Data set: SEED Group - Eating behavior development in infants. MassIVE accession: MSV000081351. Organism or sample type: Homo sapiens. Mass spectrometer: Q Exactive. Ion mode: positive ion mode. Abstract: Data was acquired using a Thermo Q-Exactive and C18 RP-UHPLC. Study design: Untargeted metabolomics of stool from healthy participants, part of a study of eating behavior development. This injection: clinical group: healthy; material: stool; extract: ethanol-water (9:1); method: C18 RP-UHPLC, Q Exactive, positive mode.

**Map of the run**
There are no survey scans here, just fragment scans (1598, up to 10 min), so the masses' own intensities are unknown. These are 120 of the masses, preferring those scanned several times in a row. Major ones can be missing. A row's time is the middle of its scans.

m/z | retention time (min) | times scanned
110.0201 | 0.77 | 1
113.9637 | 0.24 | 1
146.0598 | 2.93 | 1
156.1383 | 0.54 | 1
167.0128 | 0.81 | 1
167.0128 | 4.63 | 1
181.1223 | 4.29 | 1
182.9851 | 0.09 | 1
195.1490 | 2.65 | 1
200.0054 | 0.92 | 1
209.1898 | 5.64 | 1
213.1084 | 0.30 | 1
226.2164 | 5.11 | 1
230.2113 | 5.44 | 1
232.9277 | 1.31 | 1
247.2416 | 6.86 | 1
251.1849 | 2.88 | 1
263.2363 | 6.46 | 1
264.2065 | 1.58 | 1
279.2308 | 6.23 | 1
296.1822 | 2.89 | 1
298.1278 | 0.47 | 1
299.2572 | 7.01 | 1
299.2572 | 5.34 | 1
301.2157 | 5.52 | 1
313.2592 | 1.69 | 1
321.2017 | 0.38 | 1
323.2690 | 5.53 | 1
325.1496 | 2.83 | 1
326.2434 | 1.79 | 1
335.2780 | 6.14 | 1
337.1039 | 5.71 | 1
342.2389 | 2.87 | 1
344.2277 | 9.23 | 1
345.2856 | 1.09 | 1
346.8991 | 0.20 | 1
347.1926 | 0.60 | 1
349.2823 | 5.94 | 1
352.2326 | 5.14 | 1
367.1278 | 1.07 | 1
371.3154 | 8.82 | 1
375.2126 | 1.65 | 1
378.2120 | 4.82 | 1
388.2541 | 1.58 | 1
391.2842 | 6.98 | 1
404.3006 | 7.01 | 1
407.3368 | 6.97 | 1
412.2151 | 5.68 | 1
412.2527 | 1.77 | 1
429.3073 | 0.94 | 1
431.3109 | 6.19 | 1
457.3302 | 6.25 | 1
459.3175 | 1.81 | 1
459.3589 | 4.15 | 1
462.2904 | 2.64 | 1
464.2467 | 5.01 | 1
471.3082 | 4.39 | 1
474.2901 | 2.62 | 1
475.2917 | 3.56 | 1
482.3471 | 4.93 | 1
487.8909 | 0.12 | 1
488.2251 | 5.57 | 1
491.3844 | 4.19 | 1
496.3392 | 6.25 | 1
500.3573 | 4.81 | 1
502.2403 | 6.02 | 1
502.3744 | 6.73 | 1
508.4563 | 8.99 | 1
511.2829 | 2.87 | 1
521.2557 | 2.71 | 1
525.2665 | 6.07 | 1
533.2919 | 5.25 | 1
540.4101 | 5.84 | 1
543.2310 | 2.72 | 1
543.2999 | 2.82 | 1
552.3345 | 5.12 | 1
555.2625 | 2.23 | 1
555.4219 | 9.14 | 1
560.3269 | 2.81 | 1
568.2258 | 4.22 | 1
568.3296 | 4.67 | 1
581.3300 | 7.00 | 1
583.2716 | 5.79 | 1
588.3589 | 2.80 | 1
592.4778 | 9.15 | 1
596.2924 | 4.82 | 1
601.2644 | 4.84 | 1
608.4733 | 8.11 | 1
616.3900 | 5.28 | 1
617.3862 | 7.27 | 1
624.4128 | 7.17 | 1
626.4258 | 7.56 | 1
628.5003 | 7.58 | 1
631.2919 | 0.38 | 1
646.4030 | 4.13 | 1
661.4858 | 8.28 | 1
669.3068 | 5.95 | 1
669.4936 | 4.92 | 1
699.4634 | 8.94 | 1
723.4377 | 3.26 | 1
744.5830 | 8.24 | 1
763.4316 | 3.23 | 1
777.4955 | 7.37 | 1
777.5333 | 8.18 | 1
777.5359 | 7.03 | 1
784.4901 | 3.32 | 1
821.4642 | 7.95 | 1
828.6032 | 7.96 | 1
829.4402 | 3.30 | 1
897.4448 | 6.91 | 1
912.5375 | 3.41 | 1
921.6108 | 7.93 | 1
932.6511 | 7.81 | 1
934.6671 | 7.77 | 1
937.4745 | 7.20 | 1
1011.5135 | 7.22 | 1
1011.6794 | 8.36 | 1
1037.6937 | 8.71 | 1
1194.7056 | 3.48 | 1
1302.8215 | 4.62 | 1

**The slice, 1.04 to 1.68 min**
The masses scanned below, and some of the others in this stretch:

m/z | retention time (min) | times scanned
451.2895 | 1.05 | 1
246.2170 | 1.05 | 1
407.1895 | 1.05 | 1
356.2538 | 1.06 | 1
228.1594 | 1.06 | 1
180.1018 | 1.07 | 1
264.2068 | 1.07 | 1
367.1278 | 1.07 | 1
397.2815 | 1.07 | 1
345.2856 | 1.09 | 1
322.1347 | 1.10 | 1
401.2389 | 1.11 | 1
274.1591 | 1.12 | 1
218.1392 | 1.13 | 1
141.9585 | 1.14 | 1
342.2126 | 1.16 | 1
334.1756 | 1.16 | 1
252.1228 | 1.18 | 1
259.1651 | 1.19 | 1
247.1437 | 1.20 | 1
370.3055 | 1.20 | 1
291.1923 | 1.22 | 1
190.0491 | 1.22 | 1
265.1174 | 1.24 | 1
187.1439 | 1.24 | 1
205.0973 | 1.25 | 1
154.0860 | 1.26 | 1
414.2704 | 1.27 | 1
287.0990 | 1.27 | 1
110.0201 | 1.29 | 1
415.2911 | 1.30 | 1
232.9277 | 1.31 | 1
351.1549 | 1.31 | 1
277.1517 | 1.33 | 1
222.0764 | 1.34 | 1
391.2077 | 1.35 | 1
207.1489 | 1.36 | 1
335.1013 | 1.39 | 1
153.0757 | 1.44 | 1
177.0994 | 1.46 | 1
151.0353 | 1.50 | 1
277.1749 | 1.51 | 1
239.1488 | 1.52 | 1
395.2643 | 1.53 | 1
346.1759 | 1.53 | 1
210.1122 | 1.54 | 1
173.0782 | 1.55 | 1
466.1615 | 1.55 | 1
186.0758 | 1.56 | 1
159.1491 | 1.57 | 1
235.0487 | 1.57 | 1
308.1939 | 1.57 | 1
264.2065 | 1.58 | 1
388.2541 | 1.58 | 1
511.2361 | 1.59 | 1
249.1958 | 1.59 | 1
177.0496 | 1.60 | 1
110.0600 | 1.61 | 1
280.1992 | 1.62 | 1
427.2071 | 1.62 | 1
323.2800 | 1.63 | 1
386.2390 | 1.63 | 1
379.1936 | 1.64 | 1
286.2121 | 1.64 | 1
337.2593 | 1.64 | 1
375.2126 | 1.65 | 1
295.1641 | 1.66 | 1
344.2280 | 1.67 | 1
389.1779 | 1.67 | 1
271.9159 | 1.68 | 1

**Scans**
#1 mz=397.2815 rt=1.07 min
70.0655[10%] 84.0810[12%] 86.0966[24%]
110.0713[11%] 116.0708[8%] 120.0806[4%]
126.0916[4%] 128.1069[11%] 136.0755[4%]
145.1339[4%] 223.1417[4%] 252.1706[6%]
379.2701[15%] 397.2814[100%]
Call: Best ion formula, uncertain: C20H37N4O4+. This ion alone may not settle the call.
Peak assignments: m/z 397.2814 C20H37N4O4+ (precursor); m/z 379.2701 C20H35N4O3+ loss of H2O; m/z 252.1706 C13H22N3O2+; m/z 145.1339 C7H17N2O+; m/z 136.0755 C8H10NO+; m/z 128.1069 C7H14NO+; m/z 126.0916 C7H12NO+; m/z 120.0806 C8H10N+; m/z 116.0708 C5H10NO2+; m/z 110.0713 C5H8N3+; m/z 86.0966 C5H12N+; m/z 84.0810 C5H10N+; m/z 70.0655 C4H8N+

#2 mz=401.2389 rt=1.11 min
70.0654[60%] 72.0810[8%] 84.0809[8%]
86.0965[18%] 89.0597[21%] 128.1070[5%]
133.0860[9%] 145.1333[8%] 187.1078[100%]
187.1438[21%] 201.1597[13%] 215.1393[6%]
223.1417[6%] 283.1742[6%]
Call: Likely formula C18H32N4O6 ([M+H]+, ion C18H33N4O6+).
Peak assignments: m/z 215.1393 C10H19N2O3+; m/z 201.1597 C10H21N2O2+; m/z 187.1438 C9H19N2O2+; m/z 187.1078 C8H15N2O3+; m/z 145.1333 C7H17N2O+; m/z 128.1070 C7H14NO+; m/z 89.0597 C4H9O2+; m/z 86.0965 C5H12N+; m/z 84.0809 C5H10N+; m/z 72.0810 C4H10N+; m/z 70.0654 C4H8N+

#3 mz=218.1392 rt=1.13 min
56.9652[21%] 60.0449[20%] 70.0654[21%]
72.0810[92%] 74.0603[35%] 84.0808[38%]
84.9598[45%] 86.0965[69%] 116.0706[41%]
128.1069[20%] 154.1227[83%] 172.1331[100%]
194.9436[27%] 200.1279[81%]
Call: Composition C10H20NO4+; not identified further.
Peak assignments: m/z 200.1279 C10H18NO3+ loss of H2O; m/z 172.1331 C9H18NO2+ loss of CH2O2; m/z 154.1227 C9H16NO+ loss of CH2O2 + H2O; m/z 128.1069 C7H14NO+ loss of C3H6O3; m/z 116.0706 C5H10NO2+; m/z 86.0965 C5H12N+; m/z 84.0808 C5H10N+; m/z 74.0603 C3H8NO+; m/z 72.0810 C4H10N+; m/z 70.0654 C4H8N+; m/z 60.0449 C2H6NO+

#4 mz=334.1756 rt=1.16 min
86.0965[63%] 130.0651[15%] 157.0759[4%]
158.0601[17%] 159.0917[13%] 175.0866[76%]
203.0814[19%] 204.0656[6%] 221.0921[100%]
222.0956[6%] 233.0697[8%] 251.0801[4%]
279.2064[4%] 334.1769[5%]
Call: Likely formula C17H23N3O4 ([M+H]+, ion C17H24N3O4+).
Possible structures for C17H23N3O4 [M+H]+ (probability): 11% CC(C)CC(N)C(=O)NC(CC1C(=O)Nc2ccccc21)C(=O)O (in silico); 89% other
Peak assignments: m/z 334.1769 C17H24N3O4+ (precursor); m/z 221.0921 C11H13N2O3+; m/z 204.0656 C11H10NO3+; m/z 203.0814 C11H11N2O2+; m/z 175.0866 C10H11N2O+; m/z 159.0917 C10H11N2+; m/z 158.0601 C10H8NO+; m/z 157.0759 C10H9N2+; m/z 130.0651 C9H8N+; m/z 86.0965 C5H12N+

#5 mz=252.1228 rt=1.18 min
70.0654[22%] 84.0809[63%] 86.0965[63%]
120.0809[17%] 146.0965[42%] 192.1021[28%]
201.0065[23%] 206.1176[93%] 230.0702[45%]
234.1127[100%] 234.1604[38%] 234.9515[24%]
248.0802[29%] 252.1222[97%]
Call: Composition C13H18NO4+; not identified further.
Peak assignments: m/z 252.1222 C13H18NO4+ (precursor); m/z 234.1127 C13H16NO3+ loss of H2O; m/z 206.1176 C12H16NO2+ loss of CH2O2; m/z 192.1021 C11H14NO2+ loss of C2H4O2; m/z 146.0965 C10H12N+; m/z 120.0809 C8H10N+; m/z 86.0965 C5H12N+; m/z 84.0809 C5H10N+; m/z 70.0654 C4H8N+

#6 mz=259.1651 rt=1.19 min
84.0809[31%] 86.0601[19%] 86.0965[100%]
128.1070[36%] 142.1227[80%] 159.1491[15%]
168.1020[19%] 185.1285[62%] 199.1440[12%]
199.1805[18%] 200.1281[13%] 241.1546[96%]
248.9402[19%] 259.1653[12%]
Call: Likely formula C12H22N2O4 ([M+H]+, ion C12H23N2O4+).
Possible structures for C12H22N2O4 [M+H]+ (probability): 19% CCC(=O)NCCCCCNC(=O)CCC(=O)O (in silico); 81% other
Peak assignments: m/z 259.1653 C12H23N2O4+ (precursor); m/z 241.1546 C12H21N2O3+ loss of H2O; m/z 200.1281 C10H18NO3+ loss of C2H5NO; m/z 199.1440 C10H19N2O2+ loss of C2H4O2; m/z 185.1285 C9H17N2O2+ loss of C3H6O2; m/z 168.1020 C9H14NO2+ loss of C3H9NO2; m/z 159.1491 C8H19N2O+; m/z 142.1227 C8H16NO+; m/z 128.1070 C7H14NO+; m/z 86.0965 C5H12N+; m/z 86.0601 C4H8NO+; m/z 84.0809 C5H10N+

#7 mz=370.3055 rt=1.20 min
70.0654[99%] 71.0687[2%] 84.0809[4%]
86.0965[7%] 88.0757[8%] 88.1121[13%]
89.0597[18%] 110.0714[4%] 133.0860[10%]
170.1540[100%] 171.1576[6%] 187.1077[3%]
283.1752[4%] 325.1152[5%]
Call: Fragments with one fitting formula: 170.1540 C10H20NO+, 89.0597 C4H9O2+, 88.1121 C5H14N+, 88.0757 C4H10NO+, 86.0965 C5H12N+, 70.0654 C4H8N+. Possible markers: 89.0597 (polyethylene glycol unit), 70.0654 (proline immonium).

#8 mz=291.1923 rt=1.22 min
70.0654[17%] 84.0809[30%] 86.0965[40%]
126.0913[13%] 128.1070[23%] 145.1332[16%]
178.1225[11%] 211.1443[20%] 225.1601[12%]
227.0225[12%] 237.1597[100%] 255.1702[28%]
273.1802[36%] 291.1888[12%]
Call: Losses from the precursor: 2 H2O to 255.1702, 3 H2O to 237.1597. Ranked ion formulas (unconfirmed): C13H27N2O5+ 0.69. The first would be C13H26N2O5 as [M+H]+. If C13H27N2O5+: assigned ions: 273.1802 C13H25N2O4+, 255.1702 C13H23N2O3+, 237.1597 C13H21N2O2+, 225.1601 C12H21N2O2+, 211.1443 C11H19N2O2+, 178.1225 C11H16NO+, 145.1332 C7H17N2O+, 128.1070 C7H14NO+, 126.0913 C7H12NO+, 86.0965 C5H12N+, 84.0809 C5H10N+, 70.0654 C4H8N+.

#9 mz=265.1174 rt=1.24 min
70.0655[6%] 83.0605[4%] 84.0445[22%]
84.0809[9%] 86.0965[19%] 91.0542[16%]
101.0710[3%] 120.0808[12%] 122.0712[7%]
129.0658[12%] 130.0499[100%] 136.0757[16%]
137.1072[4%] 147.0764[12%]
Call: Tentative: Phenylacetylglutamine (C13H16N2O4, [M+H]+), N=C(O)CCC(N=C(O)Cc1ccccc1)C(=O)O, or a close isomer.
Peak assignments: m/z 147.0764 C5H11N2O3+; m/z 136.0757 C8H10NO+; m/z 130.0499 C5H8NO3+; m/z 129.0658 C5H9N2O2+; m/z 101.0710 C4H9N2O+; m/z 91.0542 C7H7+; m/z 84.0445 C4H6NO+; m/z 83.0605 C4H7N2+

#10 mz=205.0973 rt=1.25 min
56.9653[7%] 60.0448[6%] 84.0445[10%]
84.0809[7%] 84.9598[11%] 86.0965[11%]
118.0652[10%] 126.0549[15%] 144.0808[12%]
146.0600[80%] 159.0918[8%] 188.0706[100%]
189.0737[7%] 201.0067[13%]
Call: C11H12N2O2, [M+H]+: Tryptophan or an isomer (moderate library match). NC(Cc1c[nH]c2ccccc12)C(=O)O Could also be O=C(O)CNCc1c[nH]c2ccccc12.
Peak assignments: m/z 188.0706 C11H10NO2+ loss of NH3; m/z 159.0918 C10H11N2+ loss of CH2O2; m/z 146.0600 C9H8NO+ loss of C2H5NO; m/z 144.0808 C10H10N+ loss of CH3NO2; m/z 118.0652 C8H8N+ loss of C3H5NO2

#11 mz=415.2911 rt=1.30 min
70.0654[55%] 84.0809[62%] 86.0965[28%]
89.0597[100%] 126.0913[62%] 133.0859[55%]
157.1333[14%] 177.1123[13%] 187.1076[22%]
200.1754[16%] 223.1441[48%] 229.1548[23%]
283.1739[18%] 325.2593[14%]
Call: Ranked ion formulas (unconfirmed): C20H39N4O5+ 0.85. The first would be C20H38N4O5 as [M+H]+. If C20H39N4O5+: peaks explained: 325.2593 C17H33N4O2+, 229.1548 C11H21N2O3+, 223.1441 C12H19N2O2+, 200.1754 C10H22N3O+, 187.1076 C8H15N2O3+, 157.1333 C8H17N2O+, 126.0913 C7H12NO+, 86.0965 C5H12N+, 84.0809 C5H10N+, 70.0654 C4H8N+.

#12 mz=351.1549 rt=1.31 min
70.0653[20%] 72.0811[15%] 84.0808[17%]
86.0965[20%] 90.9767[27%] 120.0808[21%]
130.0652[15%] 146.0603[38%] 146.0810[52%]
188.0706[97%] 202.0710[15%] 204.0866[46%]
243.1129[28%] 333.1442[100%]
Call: Likely formula C17H22N2O6 ([M+H]+, ion C17H23N2O6+).
Peak assignments: m/z 333.1442 C17H21N2O5+ loss of H2O; m/z 243.1129 C14H15N2O2+; m/z 204.0866 C8H14NO5+; m/z 202.0710 C8H12NO5+; m/z 188.0706 C11H10NO2+; m/z 146.0810 C6H12NO3+; m/z 146.0603 C9H8NO+; m/z 130.0652 C9H8N+; m/z 120.0808 C8H10N+; m/z 86.0965 C5H12N+; m/z 84.0808 C5H10N+; m/z 72.0811 C4H10N+; m/z 70.0653 C4H8N+

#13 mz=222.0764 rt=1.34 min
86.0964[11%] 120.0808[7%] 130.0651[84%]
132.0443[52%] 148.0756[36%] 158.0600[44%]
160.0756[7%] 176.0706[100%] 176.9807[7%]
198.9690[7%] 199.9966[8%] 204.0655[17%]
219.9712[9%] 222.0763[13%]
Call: Likely formula C11H11NO4 ([M+H]+, ion C11H12NO4+).
Peak assignments: m/z 222.0763 C11H12NO4+ (precursor); m/z 204.0655 C11H10NO3+ loss of H2O; m/z 176.0706 C10H10NO2+ loss of CH2O2; m/z 160.0756 C10H10NO+ loss of CH2O3; m/z 158.0600 C10H8NO+ loss of CH2O2 + H2O; m/z 148.0756 C9H10NO+ loss of C2H2O3; m/z 132.0443 C8H6NO+ loss of C3H6O3; m/z 130.0651 C9H8N+ loss of C2H4O4; m/z 120.0808 C8H10N+

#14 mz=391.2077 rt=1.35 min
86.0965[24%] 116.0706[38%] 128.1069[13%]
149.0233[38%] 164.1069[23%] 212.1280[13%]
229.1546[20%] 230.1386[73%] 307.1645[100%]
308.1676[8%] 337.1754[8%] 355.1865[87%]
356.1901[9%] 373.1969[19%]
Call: Likely formula C17H30N2O8 ([M+H]+, ion C17H31N2O8+).
Possible structures for C17H30N2O8 [M+H]+ (probability): 15% CC(C)CC(NCC(=O)C(O)C(O)C(O)CO)C(=O)N1CCCC1C(=O)O (in silico); 85% other
Peak assignments: m/z 373.1969 C17H29N2O7+ loss of H2O; m/z 355.1865 C17H27N2O6+ loss of 2 H2O; m/z 337.1754 C17H25N2O5+ loss of 3 H2O; m/z 307.1645 C16H23N2O4+; m/z 230.1386 C11H20NO4+; m/z 229.1546 C11H21N2O3+; m/z 212.1280 C11H18NO3+; m/z 164.1069 C10H14NO+; m/z 149.0233 C8H5O3+; m/z 128.1069 C7H14NO+; m/z 116.0706 C5H10NO2+; m/z 86.0965 C5H12N+

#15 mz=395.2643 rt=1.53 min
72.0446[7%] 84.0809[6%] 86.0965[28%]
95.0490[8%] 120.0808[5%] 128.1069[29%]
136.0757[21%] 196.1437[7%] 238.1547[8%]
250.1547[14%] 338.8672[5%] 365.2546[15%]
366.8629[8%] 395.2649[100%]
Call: Best ion formula, uncertain: C20H35N4O4+.
Peak assignments: m/z 395.2649 C20H35N4O4+ (precursor); m/z 365.2546 C19H33N4O3+ loss of CH2O; m/z 250.1547 C13H20N3O2+; m/z 238.1547 C12H20N3O2+; m/z 196.1437 C10H18N3O+; m/z 136.0757 C8H10NO+; m/z 128.1069 C7H14NO+; m/z 120.0808 C8H10N+; m/z 95.0490 C6H7O+; m/z 86.0965 C5H12N+; m/z 84.0809 C5H10N+; m/z 72.0446 C3H6NO+

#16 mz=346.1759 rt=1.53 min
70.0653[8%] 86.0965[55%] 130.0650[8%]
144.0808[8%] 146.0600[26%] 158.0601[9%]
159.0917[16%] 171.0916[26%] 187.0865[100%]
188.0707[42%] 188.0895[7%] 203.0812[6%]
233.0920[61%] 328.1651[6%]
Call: Likely formula C18H23N3O4 ([M+H]+, ion C18H24N3O4+).
Peak assignments: m/z 328.1651 C18H22N3O3+ loss of H2O; m/z 233.0920 C12H13N2O3+; m/z 203.0812 C11H11N2O2+; m/z 188.0707 C11H10NO2+; m/z 187.0865 C11H11N2O+; m/z 171.0916 C11H11N2+; m/z 159.0917 C10H11N2+; m/z 158.0601 C10H8NO+; m/z 146.0600 C9H8NO+; m/z 144.0808 C10H10N+; m/z 130.0650 C9H8N+; m/z 86.0965 C5H12N+; m/z 70.0653 C4H8N+

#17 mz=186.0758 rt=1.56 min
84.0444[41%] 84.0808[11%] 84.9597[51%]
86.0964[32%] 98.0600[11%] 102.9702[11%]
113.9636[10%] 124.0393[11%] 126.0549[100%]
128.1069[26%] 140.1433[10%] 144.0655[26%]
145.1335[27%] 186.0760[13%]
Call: Composition C8H12NO4+; not identified further.
Possible structures for C8H13NO5 [M+H-H2O]+ (probability): 17% CC(=O)NC1C2OCC(O2)C(O)C1O; 83% other
Peak assignments: m/z 186.0760 C8H12NO4+ (precursor); m/z 144.0655 C6H10NO3+ loss of C2H2O; m/z 126.0549 C6H8NO2+ loss of C2H4O2; m/z 124.0393 C6H6NO2+ loss of C2H6O2; m/z 98.0600 C5H8NO+ loss of C3H4O3; m/z 86.0964 C5H12N+ loss of C3O4; m/z 84.0808 C5H10N+; m/z 84.0444 C4H6NO+

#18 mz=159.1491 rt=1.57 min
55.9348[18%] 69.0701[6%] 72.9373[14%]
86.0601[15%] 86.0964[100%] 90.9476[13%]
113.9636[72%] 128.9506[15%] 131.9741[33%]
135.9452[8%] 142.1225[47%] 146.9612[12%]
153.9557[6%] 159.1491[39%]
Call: [M+H]+ of C3:0 Cadaverine (C8H18N2O); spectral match. O=C(CC)NCCCCCN Stereochemistry is not determined.
Peak assignments: m/z 159.1491 C8H19N2O+ (precursor); m/z 142.1225 C8H16NO+ loss of NH3; m/z 86.0964 C5H12N+ loss of C3H7NO; m/z 86.0601 C4H8NO+ loss of C4H11N; m/z 69.0701 C5H9+ loss of C3H10N2O

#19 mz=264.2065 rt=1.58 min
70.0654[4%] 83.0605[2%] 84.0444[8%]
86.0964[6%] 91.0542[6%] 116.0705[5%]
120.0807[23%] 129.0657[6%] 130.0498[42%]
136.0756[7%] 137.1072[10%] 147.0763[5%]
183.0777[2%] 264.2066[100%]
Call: Fragments with one fitting formula: 137.1072 C8H13N2+, 136.0756 C8H10NO+, 120.0807 C8H10N+, 91.0542 C7H7+, 86.0964 C5H12N+, 84.0444 C4H6NO+, 70.0654 C4H8N+. Possible markers: 136.0756 (tyrosine immonium), 120.0807 (phenylalanine immonium), 84.0444 (glutamate or glutamine fragment).

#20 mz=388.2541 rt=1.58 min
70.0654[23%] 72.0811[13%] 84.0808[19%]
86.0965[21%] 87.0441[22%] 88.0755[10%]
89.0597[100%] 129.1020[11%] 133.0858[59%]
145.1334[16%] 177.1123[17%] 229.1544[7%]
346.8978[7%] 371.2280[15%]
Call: Composition C16H38NO9+; not identified further.
Peak assignments: m/z 371.2280 C16H35O9+ loss of NH3; m/z 177.1123 C8H17O4+; m/z 89.0597 C4H9O2+; m/z 87.0441 C4H7O2+

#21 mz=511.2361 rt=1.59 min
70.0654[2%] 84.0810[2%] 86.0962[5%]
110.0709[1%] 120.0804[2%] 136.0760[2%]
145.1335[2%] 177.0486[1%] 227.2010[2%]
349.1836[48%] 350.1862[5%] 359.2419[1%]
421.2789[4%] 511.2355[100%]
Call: Likely formula C20H40O13 ([M+Na]+, ion C20H40NaO13+). This ion alone may not settle the call.
Peak assignments: m/z 511.2355 C20H40NaO13+ (precursor); m/z 349.1836 C14H30NaO8+; m/z 227.2010 C14H27O2+

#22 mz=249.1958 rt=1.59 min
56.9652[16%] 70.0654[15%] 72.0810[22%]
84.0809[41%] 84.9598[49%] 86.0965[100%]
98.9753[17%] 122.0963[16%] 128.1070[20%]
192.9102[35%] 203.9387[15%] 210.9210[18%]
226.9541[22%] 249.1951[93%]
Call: Fragments with one fitting formula: 128.1070 C7H14NO+, 122.0963 C8H12N+, 86.0965 C5H12N+, 84.0809 C5H10N+, 72.0810 C4H10N+, 70.0654 C4H8N+. Possible markers: 86.0965 (leucine or isoleucine immonium), 84.0809 (lysine or pipecolate immonium), 70.0654 (proline immonium).

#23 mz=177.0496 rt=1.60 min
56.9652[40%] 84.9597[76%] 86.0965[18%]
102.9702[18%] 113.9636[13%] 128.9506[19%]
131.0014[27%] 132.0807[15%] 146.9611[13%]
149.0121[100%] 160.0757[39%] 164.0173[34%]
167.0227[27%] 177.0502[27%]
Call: No confident match or formula.

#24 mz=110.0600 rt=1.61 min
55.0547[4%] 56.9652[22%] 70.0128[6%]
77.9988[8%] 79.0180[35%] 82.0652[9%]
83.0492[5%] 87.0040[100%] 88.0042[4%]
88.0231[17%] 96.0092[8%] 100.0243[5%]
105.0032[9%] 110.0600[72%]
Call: Composition C6H8NO+; not identified further. May be an in-source fragment. Some main peaks are unassigned, so the spectrum may be mixed.

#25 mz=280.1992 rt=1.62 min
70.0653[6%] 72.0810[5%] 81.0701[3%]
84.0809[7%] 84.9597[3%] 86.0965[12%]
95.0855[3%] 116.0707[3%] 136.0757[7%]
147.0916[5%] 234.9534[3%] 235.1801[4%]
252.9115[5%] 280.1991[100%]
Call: Likely formula C13H27N3O2 ([M+Na]+, ion C13H27N3NaO2+). This ion alone may not settle the call.
Peak assignments: m/z 280.1991 C13H27N3NaO2+ (precursor); m/z 147.0916 C9H11N2+; m/z 136.0757 C8H10NO+; m/z 116.0707 C5H10NO2+; m/z 95.0855 C7H11+; m/z 86.0965 C5H12N+; m/z 84.0809 C5H10N+; m/z 81.0701 C6H9+; m/z 72.0810 C4H10N+; m/z 70.0653 C4H8N+

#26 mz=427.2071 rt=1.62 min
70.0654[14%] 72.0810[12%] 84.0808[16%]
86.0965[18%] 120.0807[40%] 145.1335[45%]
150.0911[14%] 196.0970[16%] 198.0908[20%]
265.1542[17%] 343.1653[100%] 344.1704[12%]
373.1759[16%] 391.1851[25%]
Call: Likely formula C20H30N2O8 ([M+H]+, ion C20H31N2O8+). Likely class: Carboxylic acids and derivatives.
Possible structures for C20H30N2O8 [M+H]+ (probability): 13% CC(C)C(NC(=O)C(Cc1ccccc1)NCC(=O)C(O)C(O)C(O)CO)C(=O)O (in silico); 87% other
Peak assignments: m/z 391.1851 C20H27N2O6+ loss of 2 H2O; m/z 373.1759 C20H25N2O5+ loss of 3 H2O; m/z 343.1653 C19H23N2O4+; m/z 265.1542 C14H21N2O3+; m/z 198.0908 C13H12NO+; m/z 196.0970 C10H14NO3+; m/z 150.0911 C9H12NO+; m/z 145.1335 C7H17N2O+; m/z 120.0807 C8H10N+; m/z 86.0965 C5H12N+; m/z 84.0808 C5H10N+; m/z 72.0810 C4H10N+; m/z 70.0654 C4H8N+

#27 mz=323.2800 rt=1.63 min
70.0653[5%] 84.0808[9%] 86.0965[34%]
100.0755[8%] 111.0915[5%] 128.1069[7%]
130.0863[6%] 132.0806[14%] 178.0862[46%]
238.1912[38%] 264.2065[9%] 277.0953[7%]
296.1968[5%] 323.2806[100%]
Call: Losses from the precursor: C3H9N to 264.2065. Fragments with one fitting formula: 128.1069 C7H14NO+, 111.0915 C6H11N2+, 86.0965 C5H12N+, 84.0808 C5H10N+, 70.0653 C4H8N+. Possible markers: 86.0965 (leucine or isoleucine immonium), 84.0808 (lysine or pipecolate immonium).

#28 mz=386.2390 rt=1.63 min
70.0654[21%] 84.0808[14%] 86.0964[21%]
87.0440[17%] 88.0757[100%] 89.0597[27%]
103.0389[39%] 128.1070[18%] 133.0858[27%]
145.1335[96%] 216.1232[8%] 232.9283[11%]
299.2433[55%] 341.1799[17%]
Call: Composition C16H36NO9+; not identified further. This scan alone may not settle the call.
Peak assignments: m/z 341.1799 C14H29O9+ loss of C2H7N; m/z 103.0389 C4H7O3+; m/z 89.0597 C4H9O2+; m/z 87.0440 C4H7O2+

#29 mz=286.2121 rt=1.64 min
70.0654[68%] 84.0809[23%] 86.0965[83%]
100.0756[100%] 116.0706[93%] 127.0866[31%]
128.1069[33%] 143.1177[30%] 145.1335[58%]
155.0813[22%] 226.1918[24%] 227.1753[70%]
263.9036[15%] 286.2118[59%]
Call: Likely formula C14H27N3O3 ([M+H]+, ion C14H28N3O3+).
Possible structures for C14H27N3O3 [M+H]+ (probability): 18% CC(=O)NCCCCCNC(=O)CCCCNC(C)=O (in silico); 82% other
Peak assignments: m/z 286.2118 C14H28N3O3+ (precursor); m/z 227.1753 C12H23N2O2+ loss of C2H5NO; m/z 226.1918 C12H24N3O+ loss of C2H4O2; m/z 155.0813 C7H11N2O2+; m/z 145.1335 C7H17N2O+; m/z 143.1177 C7H15N2O+; m/z 128.1069 C7H14NO+; m/z 127.0866 C6H11N2O+; m/z 116.0706 C5H10NO2+; m/z 100.0756 C5H10NO+; m/z 86.0965 C5H12N+; m/z 84.0809 C5H10N+; m/z 70.0654 C4H8N+

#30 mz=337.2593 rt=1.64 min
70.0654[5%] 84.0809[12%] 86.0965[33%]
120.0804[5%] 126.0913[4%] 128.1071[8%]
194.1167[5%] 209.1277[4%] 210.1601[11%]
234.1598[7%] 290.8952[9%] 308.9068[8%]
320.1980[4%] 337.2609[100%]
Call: Best ion formula, uncertain: C18H33N4O2+.
Peak assignments: m/z 337.2609 C18H33N4O2+ (precursor); m/z 234.1598 C13H20N3O+; m/z 210.1601 C11H20N3O+; m/z 209.1277 C11H17N2O2+; m/z 194.1167 C11H16NO2+; m/z 128.1071 C7H14NO+; m/z 126.0913 C7H12NO+; m/z 120.0804 C8H10N+; m/z 86.0965 C5H12N+; m/z 84.0809 C5H10N+; m/z 70.0654 C4H8N+

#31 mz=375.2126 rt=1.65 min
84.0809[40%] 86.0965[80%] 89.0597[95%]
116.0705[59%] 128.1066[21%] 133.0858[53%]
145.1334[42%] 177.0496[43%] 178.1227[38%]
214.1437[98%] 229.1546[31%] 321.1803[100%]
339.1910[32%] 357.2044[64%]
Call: Likely formula C17H30N2O7 ([M+H]+, ion C17H31N2O7+). This scan alone may not settle the call.
Peak assignments: m/z 339.1910 C17H27N2O5+ loss of 2 H2O; m/z 321.1803 C17H25N2O4+ loss of 3 H2O; m/z 229.1546 C11H21N2O3+; m/z 214.1437 C11H20NO3+; m/z 178.1227 C11H16NO+; m/z 177.0496 C5H9N2O5+; m/z 145.1334 C7H17N2O+; m/z 128.1066 C7H14NO+; m/z 116.0705 C5H10NO2+; m/z 89.0597 C4H9O2+; m/z 86.0965 C5H12N+; m/z 84.0809 C5H10N+

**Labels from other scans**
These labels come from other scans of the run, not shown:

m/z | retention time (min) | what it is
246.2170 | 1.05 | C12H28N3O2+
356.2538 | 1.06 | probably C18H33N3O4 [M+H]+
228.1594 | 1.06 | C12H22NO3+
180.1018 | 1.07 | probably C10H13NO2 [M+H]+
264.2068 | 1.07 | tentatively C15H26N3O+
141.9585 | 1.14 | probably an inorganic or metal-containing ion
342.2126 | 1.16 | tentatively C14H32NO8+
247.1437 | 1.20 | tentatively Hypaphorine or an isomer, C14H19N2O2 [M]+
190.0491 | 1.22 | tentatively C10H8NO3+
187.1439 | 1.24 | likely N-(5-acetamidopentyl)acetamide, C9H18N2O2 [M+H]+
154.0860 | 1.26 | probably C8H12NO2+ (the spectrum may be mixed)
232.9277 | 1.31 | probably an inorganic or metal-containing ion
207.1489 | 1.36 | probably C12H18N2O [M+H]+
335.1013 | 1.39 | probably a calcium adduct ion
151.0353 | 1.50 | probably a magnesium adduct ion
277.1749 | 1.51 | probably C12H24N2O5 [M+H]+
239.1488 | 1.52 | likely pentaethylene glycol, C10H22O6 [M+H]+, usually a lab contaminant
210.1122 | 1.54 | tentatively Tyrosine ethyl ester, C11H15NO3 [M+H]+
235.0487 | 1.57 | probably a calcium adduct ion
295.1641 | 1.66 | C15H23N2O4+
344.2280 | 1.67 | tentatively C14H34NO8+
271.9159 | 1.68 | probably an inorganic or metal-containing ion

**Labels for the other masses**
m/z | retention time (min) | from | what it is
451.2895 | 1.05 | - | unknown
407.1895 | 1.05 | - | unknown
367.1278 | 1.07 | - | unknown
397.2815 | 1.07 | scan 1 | tentatively C20H37N4O4+
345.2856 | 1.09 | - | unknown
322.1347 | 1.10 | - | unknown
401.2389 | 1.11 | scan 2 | probably C18H32N4O6 [M+H]+
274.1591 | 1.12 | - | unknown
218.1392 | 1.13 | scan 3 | C10H20NO4+
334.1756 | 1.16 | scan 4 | probably C17H23N3O4 [M+H]+
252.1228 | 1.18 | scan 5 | C13H18NO4+
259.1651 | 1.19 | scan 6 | probably C12H22N2O4 [M+H]+
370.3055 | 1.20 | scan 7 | unknown
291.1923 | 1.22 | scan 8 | unknown
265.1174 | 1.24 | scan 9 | tentatively Phenylacetylglutamine or an isomer, C13H16N2O4 [M+H]+
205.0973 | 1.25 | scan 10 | tentatively Tryptophan or an isomer, C11H12N2O2 [M+H]+
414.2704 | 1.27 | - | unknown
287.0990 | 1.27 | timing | probably [M+Na]+ of the molecule that gives 265.1174 (tentatively Phenylacetylglutamine or an isomer)
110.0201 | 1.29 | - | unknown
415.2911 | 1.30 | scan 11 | unknown
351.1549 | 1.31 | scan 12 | probably C17H22N2O6 [M+H]+
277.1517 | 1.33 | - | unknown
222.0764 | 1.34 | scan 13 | probably C11H11NO4 [M+H]+
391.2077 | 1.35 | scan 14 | probably C17H30N2O8 [M+H]+
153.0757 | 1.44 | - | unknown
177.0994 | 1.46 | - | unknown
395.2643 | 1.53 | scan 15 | tentatively C20H35N4O4+
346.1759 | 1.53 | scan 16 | probably C18H23N3O4 [M+H]+
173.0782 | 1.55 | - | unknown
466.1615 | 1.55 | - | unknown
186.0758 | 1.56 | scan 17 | C8H12NO4+
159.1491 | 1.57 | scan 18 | putatively C3:0 Cadaverine, C8H18N2O [M+H]+
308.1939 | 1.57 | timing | probably [M+Na]+ of the molecule that gives 286.2121 (C14H27N3O3)
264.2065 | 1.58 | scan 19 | unknown
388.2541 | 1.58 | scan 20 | C16H38NO9+
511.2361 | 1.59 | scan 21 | probably C20H40O13 [M+Na]+
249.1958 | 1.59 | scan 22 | unknown
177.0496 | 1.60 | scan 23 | unknown
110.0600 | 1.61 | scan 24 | probably C6H8NO+ (the spectrum may be mixed)
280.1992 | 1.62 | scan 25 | probably C13H27N3O2 [M+Na]+
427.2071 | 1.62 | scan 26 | probably C20H30N2O8 [M+H]+
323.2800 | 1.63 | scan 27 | unknown
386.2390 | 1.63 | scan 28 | probably C16H36NO9+
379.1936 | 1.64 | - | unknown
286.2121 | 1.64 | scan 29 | probably C14H27N3O3 [M+H]+
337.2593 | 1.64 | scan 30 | tentatively C18H33N4O2+
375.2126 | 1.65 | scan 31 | probably C17H30N2O7 [M+H]+
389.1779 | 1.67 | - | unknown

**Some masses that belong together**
- At 1.24 min, 2 masses probably come from one molecule, tentatively Phenylacetylglutamine or an isomer (C13H16N2O4): 265.1174 [M+H]+ and 287.0990 [M+Na]+.
- At 1.64 min, 2 masses probably come from one molecule, C14H27N3O3: 286.2121 [M+H]+ and 308.1939 [M+Na]+.